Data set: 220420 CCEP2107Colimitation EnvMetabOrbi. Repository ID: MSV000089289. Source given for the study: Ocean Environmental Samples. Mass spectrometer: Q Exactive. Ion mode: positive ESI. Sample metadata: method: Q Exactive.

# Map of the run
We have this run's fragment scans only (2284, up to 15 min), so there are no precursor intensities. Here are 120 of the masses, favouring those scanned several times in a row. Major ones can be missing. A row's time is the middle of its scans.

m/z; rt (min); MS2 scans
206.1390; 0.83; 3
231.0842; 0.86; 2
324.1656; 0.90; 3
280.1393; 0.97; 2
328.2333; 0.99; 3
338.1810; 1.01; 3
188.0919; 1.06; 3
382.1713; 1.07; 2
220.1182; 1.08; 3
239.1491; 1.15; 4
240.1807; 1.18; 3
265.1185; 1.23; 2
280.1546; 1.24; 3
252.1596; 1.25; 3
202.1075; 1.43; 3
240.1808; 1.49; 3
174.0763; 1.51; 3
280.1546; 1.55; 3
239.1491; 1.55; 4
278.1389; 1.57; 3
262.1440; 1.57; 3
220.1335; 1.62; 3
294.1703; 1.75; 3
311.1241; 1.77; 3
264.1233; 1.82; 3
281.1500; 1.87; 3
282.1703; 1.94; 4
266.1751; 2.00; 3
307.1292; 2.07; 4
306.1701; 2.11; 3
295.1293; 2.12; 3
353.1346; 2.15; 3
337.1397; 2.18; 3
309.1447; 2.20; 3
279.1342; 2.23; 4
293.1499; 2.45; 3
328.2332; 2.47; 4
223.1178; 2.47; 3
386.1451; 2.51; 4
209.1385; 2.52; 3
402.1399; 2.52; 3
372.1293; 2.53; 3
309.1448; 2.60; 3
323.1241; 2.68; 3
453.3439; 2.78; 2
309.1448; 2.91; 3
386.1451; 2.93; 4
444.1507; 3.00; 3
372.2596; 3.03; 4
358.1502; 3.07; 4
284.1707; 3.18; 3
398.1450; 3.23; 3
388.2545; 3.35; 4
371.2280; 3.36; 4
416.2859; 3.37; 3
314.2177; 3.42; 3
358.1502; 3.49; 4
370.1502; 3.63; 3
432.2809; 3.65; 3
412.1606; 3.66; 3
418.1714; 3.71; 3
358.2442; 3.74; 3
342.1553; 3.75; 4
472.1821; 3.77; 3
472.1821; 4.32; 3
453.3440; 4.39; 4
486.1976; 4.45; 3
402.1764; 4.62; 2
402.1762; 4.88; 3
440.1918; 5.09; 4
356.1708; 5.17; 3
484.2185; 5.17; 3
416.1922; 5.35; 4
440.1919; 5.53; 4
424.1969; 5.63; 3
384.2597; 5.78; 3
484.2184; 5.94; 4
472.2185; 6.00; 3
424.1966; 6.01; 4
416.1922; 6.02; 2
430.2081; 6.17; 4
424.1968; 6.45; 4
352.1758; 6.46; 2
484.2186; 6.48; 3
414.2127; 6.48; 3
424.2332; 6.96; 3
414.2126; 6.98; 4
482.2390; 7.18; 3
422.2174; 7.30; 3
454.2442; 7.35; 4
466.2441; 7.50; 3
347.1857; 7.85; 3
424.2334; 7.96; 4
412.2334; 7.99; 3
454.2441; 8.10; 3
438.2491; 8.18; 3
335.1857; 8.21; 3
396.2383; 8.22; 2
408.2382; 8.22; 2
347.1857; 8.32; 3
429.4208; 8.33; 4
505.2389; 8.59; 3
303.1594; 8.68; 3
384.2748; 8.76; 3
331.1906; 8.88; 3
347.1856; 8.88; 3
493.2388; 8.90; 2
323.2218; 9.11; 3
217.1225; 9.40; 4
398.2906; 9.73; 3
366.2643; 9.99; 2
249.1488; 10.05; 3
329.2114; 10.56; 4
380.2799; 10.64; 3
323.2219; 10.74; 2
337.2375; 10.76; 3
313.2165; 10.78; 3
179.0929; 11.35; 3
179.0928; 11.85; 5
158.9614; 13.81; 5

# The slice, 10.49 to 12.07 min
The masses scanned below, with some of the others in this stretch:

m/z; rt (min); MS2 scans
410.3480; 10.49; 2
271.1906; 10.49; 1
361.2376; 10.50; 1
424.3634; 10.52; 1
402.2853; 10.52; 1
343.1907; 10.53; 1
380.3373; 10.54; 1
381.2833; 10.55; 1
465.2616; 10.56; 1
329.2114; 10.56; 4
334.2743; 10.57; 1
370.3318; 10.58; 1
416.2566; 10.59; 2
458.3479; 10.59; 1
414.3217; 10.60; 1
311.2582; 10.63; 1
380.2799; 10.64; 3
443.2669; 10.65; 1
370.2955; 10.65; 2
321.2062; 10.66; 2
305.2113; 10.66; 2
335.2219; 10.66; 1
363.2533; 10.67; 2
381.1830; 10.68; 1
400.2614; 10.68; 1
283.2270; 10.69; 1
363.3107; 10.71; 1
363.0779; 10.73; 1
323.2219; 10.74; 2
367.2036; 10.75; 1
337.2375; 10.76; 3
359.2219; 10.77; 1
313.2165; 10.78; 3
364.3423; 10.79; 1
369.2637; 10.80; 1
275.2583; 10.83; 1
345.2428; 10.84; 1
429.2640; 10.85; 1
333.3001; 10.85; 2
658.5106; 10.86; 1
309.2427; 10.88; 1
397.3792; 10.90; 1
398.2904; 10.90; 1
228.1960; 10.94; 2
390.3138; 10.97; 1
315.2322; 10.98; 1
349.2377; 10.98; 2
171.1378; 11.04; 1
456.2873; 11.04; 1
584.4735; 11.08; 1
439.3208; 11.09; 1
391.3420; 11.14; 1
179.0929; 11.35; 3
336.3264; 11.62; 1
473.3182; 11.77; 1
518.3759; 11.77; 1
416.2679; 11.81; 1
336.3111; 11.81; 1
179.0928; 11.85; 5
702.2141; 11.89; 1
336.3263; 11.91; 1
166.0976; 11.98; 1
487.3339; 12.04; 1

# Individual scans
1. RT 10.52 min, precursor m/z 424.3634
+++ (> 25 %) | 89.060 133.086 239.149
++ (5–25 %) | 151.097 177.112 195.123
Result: [M+NH4]+ of C22H46O6; probably Laureth-5, CCCCCCCCCCCCOCCOCCOCCOCCOCCO or a near isomer.
Structure candidates for C22H46O6 [M+NH4]+, most likely first: Laureth-5, CCCCCCCCCCCCOCCOCCOCCOCCOCCO: 0.49; CCCCCCCCCCC(C)OCCOCCOCCOCCOCCO: 0.17; CCCCCCCCCC(CC)OCCOCCOCCOCCOCCO: 0.09; CCCCCCCC(CCCC)OCCOCCOCCOCCOCCO: 0.04; not listed: 0.21
Assigned peaks: 239.149 = C10H23O6+ loss of C12H27N; 195.123 = C8H19O5+; 151.097 = C6H15O4+

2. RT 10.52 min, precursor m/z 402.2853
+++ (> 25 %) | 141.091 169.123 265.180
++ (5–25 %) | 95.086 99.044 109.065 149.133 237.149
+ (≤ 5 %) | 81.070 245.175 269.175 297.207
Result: Likely formula C21H36O6 ([M+NH4]+, ion C21H40NO6+).
Assigned peaks: 297.207 = C17H29O4+ loss of C4H11NO2; 269.175 = C15H25O4+ loss of C6H15NO2; 245.175 = C13H25O4+ loss of C8H15NO2; 169.123 = C10H17O2+; 149.133 = C11H17+; 141.091 = C8H13O2+; 109.065 = C7H9O+; 99.044 = C5H7O2+; 95.086 = C7H11+; 81.070 = C6H9+

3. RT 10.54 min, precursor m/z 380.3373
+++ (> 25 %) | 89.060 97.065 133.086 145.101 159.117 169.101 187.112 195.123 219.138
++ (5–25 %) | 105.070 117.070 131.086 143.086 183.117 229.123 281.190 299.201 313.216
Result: [M+NH4]+ of C20H42O5; probably 3,6,9,12-Tetraoxatetracosan-1-ol, CCCCCCCCCCCCOCCOCCOCCOCCO or a near isomer.
Structure candidates for C20H42O5 [M+NH4]+, most likely first: 3,6,9,12-Tetraoxatetracosan-1-ol, CCCCCCCCCCCCOCCOCCOCCOCCO: 0.10; 2-[2-[2-(2-dodecan-2-yloxyethoxy)ethoxy]ethoxy]ethanol, CCCCCCCCCCC(C)OCCOCCOCCOCCO: 0.04; not listed: 0.86
Assigned peaks: 195.123 = C8H19O5+ loss of C12H27N; 159.117 = C12H15+; 145.101 = C11H13+; 131.086 = C10H11+; 117.070 = C9H9+; 105.070 = C8H9+; 97.065 = C6H9O+

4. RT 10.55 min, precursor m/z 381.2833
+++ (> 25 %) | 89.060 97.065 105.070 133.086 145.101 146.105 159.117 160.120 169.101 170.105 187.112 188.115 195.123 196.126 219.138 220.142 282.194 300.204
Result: Likely formula C22H34O4 ([M+NH4]+, ion C22H38NO4+). What was isolated is the M+1 isotope of that ion.

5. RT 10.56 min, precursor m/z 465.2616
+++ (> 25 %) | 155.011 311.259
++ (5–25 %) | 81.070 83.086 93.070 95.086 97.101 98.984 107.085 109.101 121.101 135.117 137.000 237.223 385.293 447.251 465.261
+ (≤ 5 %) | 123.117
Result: Best ion formula, uncertain: C22H42O8P+.
Assigned peaks: 465.261 = C22H42O8P+ (precursor); 447.251 = C22H40O7P+ loss of H2O; 311.259 = C19H35O3+ loss of C3H7O5P; 155.011 = C3H8O5P+; 137.000 = C3H6O4P+; 135.117 = C10H15+; 123.117 = C9H15+; 121.101 = C9H13+; 109.101 = C8H13+; 107.085 = C8H11+; 98.984 = H4O4P+; 97.101 = C7H13+; 95.086 = C7H11+; 93.070 = C7H9+; 83.086 = C6H11+; 81.070 = C6H9+

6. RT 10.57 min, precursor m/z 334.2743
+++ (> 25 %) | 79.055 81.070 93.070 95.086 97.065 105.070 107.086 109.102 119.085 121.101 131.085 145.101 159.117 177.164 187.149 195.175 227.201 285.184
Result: The ion is C21H36NO2+.
Assigned peaks: 227.201 = C14H27O2+ loss of C7H9N; 195.175 = C13H23O+ loss of C8H13NO; 187.149 = C14H19+ loss of C7H17NO2; 177.164 = C13H21+ loss of C8H15NO2; 159.117 = C12H15+ loss of C9H21NO2; 145.101 = C11H13+ loss of C10H23NO2; 131.085 = C10H11+; 121.101 = C9H13+; 119.085 = C9H11+; 109.102 = C8H13+; 107.086 = C8H11+; 105.070 = C8H9+; 97.065 = C6H9O+; 95.086 = C7H11+; 93.070 = C7H9+; 81.070 = C6H9+; 79.055 = C6H7+

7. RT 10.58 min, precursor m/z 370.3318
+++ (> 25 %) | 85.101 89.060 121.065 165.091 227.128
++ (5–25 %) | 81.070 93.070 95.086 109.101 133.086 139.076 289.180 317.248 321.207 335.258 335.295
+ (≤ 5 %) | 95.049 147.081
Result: Best ion formula, uncertain: C22H44NO3+.
Assigned peaks: 335.295 = C22H39O2+ loss of H2O + NH3; 165.091 = C10H13O2+; 147.081 = C10H11O+; 139.076 = C8H11O2+; 121.065 = C8H9O+; 109.101 = C8H13+; 95.086 = C7H11+; 95.049 = C6H7O+; 93.070 = C7H9+; 85.101 = C6H13+; 81.070 = C6H9+

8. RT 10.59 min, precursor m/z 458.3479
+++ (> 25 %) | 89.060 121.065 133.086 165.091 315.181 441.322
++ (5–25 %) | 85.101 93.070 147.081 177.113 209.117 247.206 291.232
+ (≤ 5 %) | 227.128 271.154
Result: Likely formula C25H44O6 ([M+NH4]+, ion C25H48NO6+). Class: Benzene and substituted derivatives.
Structure candidates for C25H44O6 [M+NH4]+, most likely first: CCCCCCC(C)(C)c1ccc(OCCOCCOCCOCCOCCO)cc1: 0.28; CCCCCCCCCc1ccc(OCCOCCOCCOCCOCCO)cc1: 0.14; not listed: 0.58
Assigned peaks: 441.322 = C25H45O6+ loss of NH3; 315.181 = C16H27O6+ loss of C9H21N; 271.154 = C14H23O5+ loss of C11H25NO; 247.206 = C17H27O+; 227.128 = C12H19O4+; 209.117 = C12H17O3+; 165.091 = C10H13O2+; 147.081 = C10H11O+; 121.065 = C8H9O+; 93.070 = C7H9+; 85.101 = C6H13+

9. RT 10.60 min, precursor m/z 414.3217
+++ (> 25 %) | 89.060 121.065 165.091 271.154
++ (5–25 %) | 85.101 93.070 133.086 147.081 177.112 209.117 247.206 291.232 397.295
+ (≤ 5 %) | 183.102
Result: Likely formula C23H40O5 ([M+NH4]+, ion C23H44NO5+).
Assigned peaks: 397.295 = C23H41O5+ loss of NH3; 271.154 = C14H23O5+ loss of C9H21N; 209.117 = C12H17O3+; 183.102 = C10H15O3+; 165.091 = C10H13O2+; 147.081 = C10H11O+; 121.065 = C8H9O+; 93.070 = C7H9+; 85.101 = C6H13+

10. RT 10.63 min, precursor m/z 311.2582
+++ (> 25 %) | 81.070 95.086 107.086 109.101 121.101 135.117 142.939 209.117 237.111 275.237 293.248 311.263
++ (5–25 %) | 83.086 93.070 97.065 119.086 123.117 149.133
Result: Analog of FA 20:2; mass difference +1.9793, +O -CH2. Ion C19H35O3+, neutral C19H34O3. The formula is firmer than the structure.
Assigned peaks: 293.248 = C19H33O2+ loss of H2O; 275.237 = C19H31O+ loss of 2 H2O; 149.133 = C11H17+ loss of C8H18O3; 135.117 = C10H15+ loss of C9H20O3; 123.117 = C9H15+ loss of C10H20O3; 121.101 = C9H13+ loss of C10H22O3; 119.086 = C9H11+; 109.101 = C8H13+; 107.086 = C8H11+; 97.065 = C6H9O+; 95.086 = C7H11+; 93.070 = C7H9+; 83.086 = C6H11+; 81.070 = C6H9+

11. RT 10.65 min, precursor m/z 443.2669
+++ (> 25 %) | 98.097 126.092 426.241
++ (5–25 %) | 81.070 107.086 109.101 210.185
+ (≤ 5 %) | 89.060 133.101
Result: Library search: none. Candidate ion formulas, none certain: C27H36N2NaO2+ 0.29. Mass differences fit NH3 to 426.241. By mass alone: 126.092 C7H12NO+, 109.101 C8H13+, 107.086 C8H11+, 98.097 C6H12N+, 81.070 C6H9+.

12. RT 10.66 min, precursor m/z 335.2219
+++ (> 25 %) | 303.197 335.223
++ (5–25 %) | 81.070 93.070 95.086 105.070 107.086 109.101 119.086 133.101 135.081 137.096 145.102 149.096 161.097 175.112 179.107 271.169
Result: The ion is C20H31O4+.
Assigned peaks: 335.223 = C20H31O4+ (precursor); 271.169 = C18H23O2+; 179.107 = C11H15O2+ loss of C9H16O2; 175.112 = C12H15O+ loss of C8H16O3; 161.097 = C11H13O+ loss of C9H18O3; 149.096 = C10H13O+ loss of C10H18O3; 145.102 = C11H13+ loss of C9H18O4; 137.096 = C9H13O+ loss of C11H18O3; 135.081 = C9H11O+; 133.101 = C10H13+; 119.086 = C9H11+; 109.101 = C8H13+; 107.086 = C8H11+; 105.070 = C8H9+; 95.086 = C7H11+; 93.070 = C7H9+; 81.070 = C6H9+

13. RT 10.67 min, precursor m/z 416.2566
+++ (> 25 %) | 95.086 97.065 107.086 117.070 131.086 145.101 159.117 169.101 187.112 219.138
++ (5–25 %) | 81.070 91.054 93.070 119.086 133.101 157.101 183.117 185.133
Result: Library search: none. Candidate ion formulas, none certain: C21H39NO5P+ 0.26. By mass alone: 169.101 C13H13+, 159.117 C12H15+, 157.101 C12H13+, 145.101 C11H13+, 133.101 C10H13+, 131.086 C10H11+, 119.086 C9H11+, 117.070 C9H9+, 107.086 C8H11+, 97.065 C6H9O+, 95.086 C7H11+, 93.070 C7H9+, 91.054 C7H7+, 81.070 C6H9+. Commonly read as 91.054 (benzyl or tropylium), though other structures fit.

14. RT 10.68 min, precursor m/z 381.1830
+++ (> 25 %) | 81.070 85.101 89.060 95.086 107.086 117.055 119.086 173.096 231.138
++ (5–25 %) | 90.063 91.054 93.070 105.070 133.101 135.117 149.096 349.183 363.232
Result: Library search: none. Candidate ion formulas, none certain: C20H30O5P+ 0.12. By mass alone: 149.096 C10H13O+, 135.117 C10H15+, 133.101 C10H13+, 119.086 C9H11+, 117.055 C5H9O3+, 107.086 C8H11+, 105.070 C8H9+, 95.086 C7H11+, 93.070 C7H9+, 91.054 C7H7+, 89.060 C4H9O2+, 85.101 C6H13+, 81.070 C6H9+. Commonly read as 91.054 (benzyl or tropylium), 89.060 (polyethylene glycol unit), though other structures fit.

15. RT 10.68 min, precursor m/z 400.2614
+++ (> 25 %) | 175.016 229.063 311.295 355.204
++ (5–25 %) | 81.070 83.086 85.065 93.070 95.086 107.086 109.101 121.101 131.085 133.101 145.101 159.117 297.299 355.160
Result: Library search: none. Candidate ion formulas, none certain: C21H39NO4P+ 0.72. Assuming C21H39NO4P+: assigned product ions: 355.204 C19H32O4P+, 229.063 C10H14O4P+, 175.016 C6H8O4P+, 159.117 C12H15+, 145.101 C11H13+, 133.101 C10H13+, 131.085 C10H11+, 121.101 C9H13+, 109.101 C8H13+, 107.086 C8H11+, 95.086 C7H11+, 93.070 C7H9+, 85.065 C5H9O+, 83.086 C6H11+, 81.070 C6H9+. Mass differences fit C2H7N to 355.204.

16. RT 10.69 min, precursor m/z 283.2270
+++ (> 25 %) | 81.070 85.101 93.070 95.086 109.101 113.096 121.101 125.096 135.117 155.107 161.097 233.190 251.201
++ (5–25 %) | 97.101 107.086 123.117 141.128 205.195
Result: Tentatively the lipid FA 16:2;O methyl ester (C17H30O3, [M+H]+).
Assigned peaks: 251.201 = C16H27O2+ loss of CH4O; 233.190 = C16H25O+; 205.195 = C15H25+ loss of C2H6O3; 155.107 = C9H15O2+ loss of C8H16O; 141.128 = C9H17O+ loss of C8H14O2; 135.117 = C10H15+ loss of C7H16O3; 125.096 = C8H13O+ loss of C9H18O2; 123.117 = C9H15+ loss of C8H16O3; 121.101 = C9H13+ loss of C8H18O3; 113.096 = C7H13O+ loss of C10H18O2; 109.101 = C8H13+ loss of C9H18O3; 107.086 = C8H11+ loss of C9H20O3; 97.101 = C7H13+ loss of C10H18O3; 95.086 = C7H11+ loss of C10H20O3; 93.070 = C7H9+ loss of C10H22O3; 85.101 = C6H13+ loss of C11H18O3; 81.070 = C6H9+

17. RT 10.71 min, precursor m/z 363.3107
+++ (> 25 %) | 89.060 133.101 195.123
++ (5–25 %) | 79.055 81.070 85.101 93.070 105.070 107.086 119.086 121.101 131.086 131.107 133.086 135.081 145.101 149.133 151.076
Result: [M+H]+ of C20H42O5; probably 3,6,9,12-Tetraoxatetracosan-1-ol, CCCCCCCCCCCCOCCOCCOCCOCCO or a near isomer. Class: Organooxygen compounds.
Structure candidates for C20H42O5 [M+H]+, most likely first: 3,6,9,12-Tetraoxatetracosan-1-ol, CCCCCCCCCCCCOCCOCCOCCOCCO: 0.22; not listed: 0.78
Assigned peaks: 195.123 = C8H19O5+ loss of C12H24; 149.133 = C11H17+; 145.101 = C11H13+; 135.081 = C9H11O+; 133.101 = C10H13+; 131.107 = C7H15O2+; 131.086 = C10H11+; 121.101 = C9H13+; 119.086 = C9H11+; 107.086 = C8H11+; 105.070 = C8H9+; 93.070 = C7H9+; 85.101 = C6H13+; 81.070 = C6H9+; 79.055 = C6H7+

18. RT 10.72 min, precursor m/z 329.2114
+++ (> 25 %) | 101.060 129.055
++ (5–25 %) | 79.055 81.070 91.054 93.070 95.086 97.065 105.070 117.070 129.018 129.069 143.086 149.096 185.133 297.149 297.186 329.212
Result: Tentatively the lipid FA 20:7;O methyl ester (C21H28O3, [M+H]+).
Assigned peaks: 329.212 = C21H29O3+ (precursor); 297.186 = C20H25O2+ loss of CH4O; 185.133 = C14H17+ loss of C7H12O3; 149.096 = C10H13O+ loss of C11H16O2; 143.086 = C11H11+ loss of C10H18O3; 129.069 = C10H9+; 129.055 = C6H9O3+; 117.070 = C9H9+; 105.070 = C8H9+; 101.060 = C5H9O2+; 97.065 = C6H9O+; 95.086 = C7H11+; 93.070 = C7H9+; 91.054 = C7H7+; 81.070 = C6H9+; 79.055 = C6H7+

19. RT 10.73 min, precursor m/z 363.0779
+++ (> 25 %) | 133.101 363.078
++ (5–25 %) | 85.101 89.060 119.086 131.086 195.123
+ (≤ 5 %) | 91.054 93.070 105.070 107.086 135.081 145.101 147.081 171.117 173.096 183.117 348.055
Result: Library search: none. Candidate ion formulas, none certain: C14H20ClN2O5S+ 0.14. By mass alone: 145.101 C11H13+, 135.081 C9H11O+, 133.101 C10H13+, 131.086 C10H11+, 119.086 C9H11+, 107.086 C8H11+, 105.070 C8H9+, 93.070 C7H9+, 91.054 C7H7+, 89.060 C4H9O2+, 85.101 C6H13+. Commonly read as 89.060 (polyethylene glycol unit), though other structures fit.

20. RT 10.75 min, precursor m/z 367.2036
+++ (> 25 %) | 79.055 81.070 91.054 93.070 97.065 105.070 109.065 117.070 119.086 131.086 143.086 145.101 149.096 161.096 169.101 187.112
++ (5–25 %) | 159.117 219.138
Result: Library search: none. Candidate ion formulas, none certain: C20H32O4P+ 0.32. By mass alone: 169.101 C13H13+, 159.117 C12H15+, 149.096 C10H13O+, 145.101 C11H13+, 143.086 C11H11+, 131.086 C10H11+, 119.086 C9H11+, 117.070 C9H9+, 109.065 C7H9O+, 105.070 C8H9+, 97.065 C6H9O+, 93.070 C7H9+, 91.054 C7H7+, 81.070 C6H9+, 79.055 C6H7+. Commonly read as 91.054 (benzyl or tropylium), though other structures fit.

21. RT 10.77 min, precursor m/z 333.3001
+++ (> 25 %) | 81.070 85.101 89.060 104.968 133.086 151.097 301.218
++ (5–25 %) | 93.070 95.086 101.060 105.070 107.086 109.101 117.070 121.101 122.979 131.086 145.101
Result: Likely formula C19H40O4 ([M+H]+, ion C19H41O4+). Class: Organooxygen compounds. This scan alone may not settle the call.
Structure candidates for C19H40O4 [M+H]+, most likely first: 2-[2-(2-tridecoxyethoxy)ethoxy]ethanol, CCCCCCCCCCCCCOCCOCCOCCO: 0.16; not listed: 0.84
Assigned peaks: 151.097 = C6H15O4+ loss of C13H26; 121.101 = C9H13+; 109.101 = C8H13+; 107.086 = C8H11+; 105.070 = C8H9+; 101.060 = C5H9O2+; 95.086 = C7H11+; 93.070 = C7H9+; 85.101 = C6H13+; 81.070 = C6H9+

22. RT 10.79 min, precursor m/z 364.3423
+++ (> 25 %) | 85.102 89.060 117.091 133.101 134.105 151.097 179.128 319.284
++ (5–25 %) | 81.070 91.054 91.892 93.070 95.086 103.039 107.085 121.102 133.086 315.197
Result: Likely formula C20H42O4 ([M+NH4]+, ion C20H46NO4+).
Structure candidates for C20H42O4 [M+NH4]+, most likely first: 2-[2-(2-tetradecoxyethoxy)ethoxy]ethanol, CCCCCCCCCCCCCCOCCOCCOCCO: 0.06; 1-[2-[2-(2-ethoxyethoxy)ethoxy]ethoxy]dodecane, CCCCCCCCCCCCOCCOCCOCCOCC: 0.04; not listed: 0.90
Assigned peaks: 319.284 = C18H39O4+ loss of C2H7N; 179.128 = C8H19O4+ loss of C12H27N; 151.097 = C6H15O4+; 133.101 = C10H13+; 121.102 = C9H13+; 117.091 = C6H13O2+; 107.085 = C8H11+; 103.039 = C4H7O3+; 95.086 = C7H11+; 93.070 = C7H9+; 91.054 = C7H7+; 85.102 = C6H13+; 81.070 = C6H9+

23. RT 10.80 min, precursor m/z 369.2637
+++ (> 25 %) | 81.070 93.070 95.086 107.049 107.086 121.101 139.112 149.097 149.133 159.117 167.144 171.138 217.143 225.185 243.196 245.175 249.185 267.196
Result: Likely formula C21H36O5 ([M+H]+, ion C21H37O5+).
Assigned peaks: 267.196 = C16H27O3+ loss of C5H10O2; 249.185 = C16H25O2+ loss of C5H12O3; 245.175 = C13H25O4+ loss of C8H12O; 243.196 = C14H27O3+ loss of C7H10O2; 225.185 = C14H25O2+ loss of C7H12O3; 217.143 = C11H21O4+ loss of C10H16O; 171.138 = C10H19O2+ loss of C11H18O3; 167.144 = C11H19O+; 159.117 = C12H15+; 149.133 = C11H17+; 149.097 = C10H13O+; 139.112 = C9H15O+; 121.101 = C9H13+; 107.086 = C8H11+; 107.049 = C7H7O+; 95.086 = C7H11+; 93.070 = C7H9+; 81.070 = C6H9+

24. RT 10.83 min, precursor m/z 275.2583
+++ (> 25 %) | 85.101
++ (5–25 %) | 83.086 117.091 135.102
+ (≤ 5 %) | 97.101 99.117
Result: Likely formula C16H34O3 ([M+H]+, ion C16H35O3+). Class: Organooxygen compounds.
Assigned peaks: 135.102 = C6H15O3+ loss of C10H20; 117.091 = C6H13O2+ loss of C10H22O; 99.117 = C7H15+ loss of C9H20O3; 97.101 = C7H13+; 85.101 = C6H13+ loss of C10H22O3; 83.086 = C6H11+

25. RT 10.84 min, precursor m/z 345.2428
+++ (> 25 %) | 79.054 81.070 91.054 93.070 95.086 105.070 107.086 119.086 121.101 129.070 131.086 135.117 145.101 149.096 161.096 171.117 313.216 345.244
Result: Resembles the [M+H]+ spectrum of Canrenoic acid (CC12CCC(=O)C=C1C=CC1C2CCC2(C)C1CCC2(O)CCC(=O)O, m/z 359.2217); the precursor differs by +H2 -O. Formula C22H32O3, [M+H]+. Reads as a carbonyl reduced to CH2. Treat the relationship as a lead only.
Assigned peaks: 345.244 = C22H33O3+ (precursor); 171.117 = C13H15+ loss of C9H18O3; 161.096 = C11H13O+ loss of C11H20O2; 149.096 = C10H13O+ loss of C12H20O2; 145.101 = C11H13+; 135.117 = C10H15+; 131.086 = C10H11+; 129.070 = C10H9+; 121.101 = C9H13+; 119.086 = C9H11+; 107.086 = C8H11+; 105.070 = C8H9+; 95.086 = C7H11+; 93.070 = C7H9+; 91.054 = C7H7+; 81.070 = C6H9+; 79.054 = C6H7+

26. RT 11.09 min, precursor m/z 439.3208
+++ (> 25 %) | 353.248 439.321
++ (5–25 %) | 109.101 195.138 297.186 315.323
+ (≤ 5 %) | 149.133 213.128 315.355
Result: The ion is C29H43O3+.
Assigned peaks: 439.321 = C29H43O3+ (precursor); 353.248 = C24H33O2+ loss of C5H10O; 297.186 = C20H25O2+ loss of C9H18O; 213.128 = C15H17O+; 195.138 = C12H19O2+; 149.133 = C11H17+; 109.101 = C8H13+

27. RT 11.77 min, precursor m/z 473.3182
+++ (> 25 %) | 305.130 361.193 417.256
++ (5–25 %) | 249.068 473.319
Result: Likely formula C29H45O3P ([M+H]+, ion C29H46O3P+).
Structure candidates for C29H45O3P [M+H]+, most likely first: CC(C)(C)c1ccc(OP(C)(=O)Oc2ccc(C(C)(C)C)cc2C(C)(C)C)c(C(C)(C)C)c1: 0.25; bis(2,4-ditert-butylphenyl) methyl phosphite, COP(Oc1ccc(C(C)(C)C)cc1C(C)(C)C)Oc1ccc(C(C)(C)C)cc1C(C)(C)C: 0.14; Cc1cc(C(C)(C)C)c(OP(O)Oc2ccc(C(C)(C)C)cc2C(C)(C)C)c(C(C)(C)C)c1: 0.11; not listed: 0.50
Assigned peaks: 473.319 = C29H46O3P+ (precursor); 417.256 = C25H38O3P+ loss of C4H8; 361.193 = C21H30O3P+ loss of C8H16; 305.130 = C17H22O3P+ loss of C12H24; 249.068 = C13H14O3P+

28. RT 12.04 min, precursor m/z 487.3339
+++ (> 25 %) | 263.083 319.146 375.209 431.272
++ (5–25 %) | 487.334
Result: Likely formula C30H47O3P ([M+H]+, ion C30H48O3P+).
Structure candidates for C30H47O3P [M+H]+, most likely first: CCP(=O)(Oc1ccc(C(C)(C)C)cc1C(C)(C)C)Oc1ccc(C(C)(C)C)cc1C(C)(C)C (in silico): 0.08; bis(2,4-ditert-butyl-6-methylphenyl) hydrogen phosphite, Cc1cc(C(C)(C)C)cc(C(C)(C)C)c1OP(O)Oc1c(C)cc(C(C)(C)C)cc1C(C)(C)C: 0.06; bis(2,4-ditert-butylphenyl) ethyl phosphite, CCOP(Oc1ccc(C(C)(C)C)cc1C(C)(C)C)Oc1ccc(C(C)(C)C)cc1C(C)(C)C: 0.04; bis(2,6-ditert-butyl-4-methylphenyl) hydrogen phosphite, Cc1cc(C(C)(C)C)c(OP(O)Oc2c(C(C)(C)C)cc(C)cc2C(C)(C)C)c(C(C)(C)C)c1: 0.04; not listed: 0.78
Assigned peaks: 487.334 = C30H48O3P+ (precursor); 431.272 = C26H40O3P+ loss of C4H8; 375.209 = C22H32O3P+ loss of C8H16; 319.146 = C18H24O3P+ loss of C12H24; 263.083 = C14H16O3P+

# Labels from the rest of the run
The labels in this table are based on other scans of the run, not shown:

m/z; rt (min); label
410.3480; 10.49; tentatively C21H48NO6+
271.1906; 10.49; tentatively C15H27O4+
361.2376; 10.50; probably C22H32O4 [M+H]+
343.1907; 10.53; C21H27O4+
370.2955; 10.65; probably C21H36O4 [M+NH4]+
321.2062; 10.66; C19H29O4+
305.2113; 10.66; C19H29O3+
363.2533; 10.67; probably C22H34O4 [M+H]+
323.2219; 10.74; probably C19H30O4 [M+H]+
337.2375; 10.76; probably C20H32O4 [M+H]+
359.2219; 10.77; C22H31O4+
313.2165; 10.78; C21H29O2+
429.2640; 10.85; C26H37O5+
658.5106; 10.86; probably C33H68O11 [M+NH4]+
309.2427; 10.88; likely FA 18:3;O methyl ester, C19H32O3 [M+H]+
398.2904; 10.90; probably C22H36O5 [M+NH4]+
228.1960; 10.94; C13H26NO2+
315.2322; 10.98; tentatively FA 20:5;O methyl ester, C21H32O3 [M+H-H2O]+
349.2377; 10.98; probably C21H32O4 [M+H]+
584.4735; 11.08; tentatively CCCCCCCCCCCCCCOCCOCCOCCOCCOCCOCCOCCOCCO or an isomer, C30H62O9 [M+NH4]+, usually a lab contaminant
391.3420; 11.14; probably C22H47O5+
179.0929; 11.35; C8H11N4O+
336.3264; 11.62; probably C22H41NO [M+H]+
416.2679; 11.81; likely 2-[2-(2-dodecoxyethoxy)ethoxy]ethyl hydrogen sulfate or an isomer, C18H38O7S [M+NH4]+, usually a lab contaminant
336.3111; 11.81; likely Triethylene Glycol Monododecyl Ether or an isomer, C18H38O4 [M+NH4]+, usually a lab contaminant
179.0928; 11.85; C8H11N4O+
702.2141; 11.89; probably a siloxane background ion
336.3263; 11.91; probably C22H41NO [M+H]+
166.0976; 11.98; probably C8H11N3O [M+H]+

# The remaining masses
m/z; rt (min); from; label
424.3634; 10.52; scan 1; likely Laureth-5 or an isomer, C22H46O6 [M+NH4]+, usually a lab contaminant
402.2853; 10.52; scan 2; probably C21H36O6 [M+NH4]+
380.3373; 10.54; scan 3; likely 3,6,9,12-Tetraoxatetracosan-1-ol or an isomer, C20H42O5 [M+NH4]+, usually a lab contaminant
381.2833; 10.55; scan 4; perhaps an isotope peak of C22H38NO4+
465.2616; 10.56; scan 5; tentatively C22H42O8P+
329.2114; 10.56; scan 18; tentatively FA 20:7;O methyl ester, C21H28O3 [M+H]+
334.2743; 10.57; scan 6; C21H36NO2+
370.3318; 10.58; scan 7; tentatively C22H44NO3+
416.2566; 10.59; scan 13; unassigned
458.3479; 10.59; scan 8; probably C25H44O6 [M+NH4]+
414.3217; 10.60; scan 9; probably C23H40O5 [M+NH4]+
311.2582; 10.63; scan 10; C19H35O3+
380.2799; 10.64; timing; probably [M+NH4]+ of the molecule that gives 363.2533 (C22H34O4)
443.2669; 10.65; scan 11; unassigned
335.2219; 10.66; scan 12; C20H31O4+
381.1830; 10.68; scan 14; unassigned
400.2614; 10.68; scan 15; unassigned
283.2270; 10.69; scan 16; tentatively FA 16:2;O methyl ester, C17H30O3 [M+H]+
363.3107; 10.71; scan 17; likely 3,6,9,12-Tetraoxatetracosan-1-ol or an isomer, C20H42O5 [M+H]+, usually a lab contaminant
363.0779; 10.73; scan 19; unassigned
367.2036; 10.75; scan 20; unassigned
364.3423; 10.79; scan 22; probably C20H42O4 [M+NH4]+
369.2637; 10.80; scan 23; probably C21H36O5 [M+H]+
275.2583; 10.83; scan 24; probably C16H34O3 [M+H]+
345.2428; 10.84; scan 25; probably C22H32O3 [M+H]+
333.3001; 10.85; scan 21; probably C19H40O4 [M+H]+
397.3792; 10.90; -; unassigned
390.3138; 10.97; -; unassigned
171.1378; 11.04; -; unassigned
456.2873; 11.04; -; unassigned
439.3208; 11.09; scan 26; C29H43O3+
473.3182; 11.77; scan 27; probably C29H45O3P [M+H]+
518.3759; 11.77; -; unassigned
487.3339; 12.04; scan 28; probably C30H47O3P [M+H]+

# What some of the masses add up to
- At 10.67 min, 2 masses probably come from one molecule, C22H34O4: 363.2533 [M+H]+ and 380.2799 [M+NH4]+.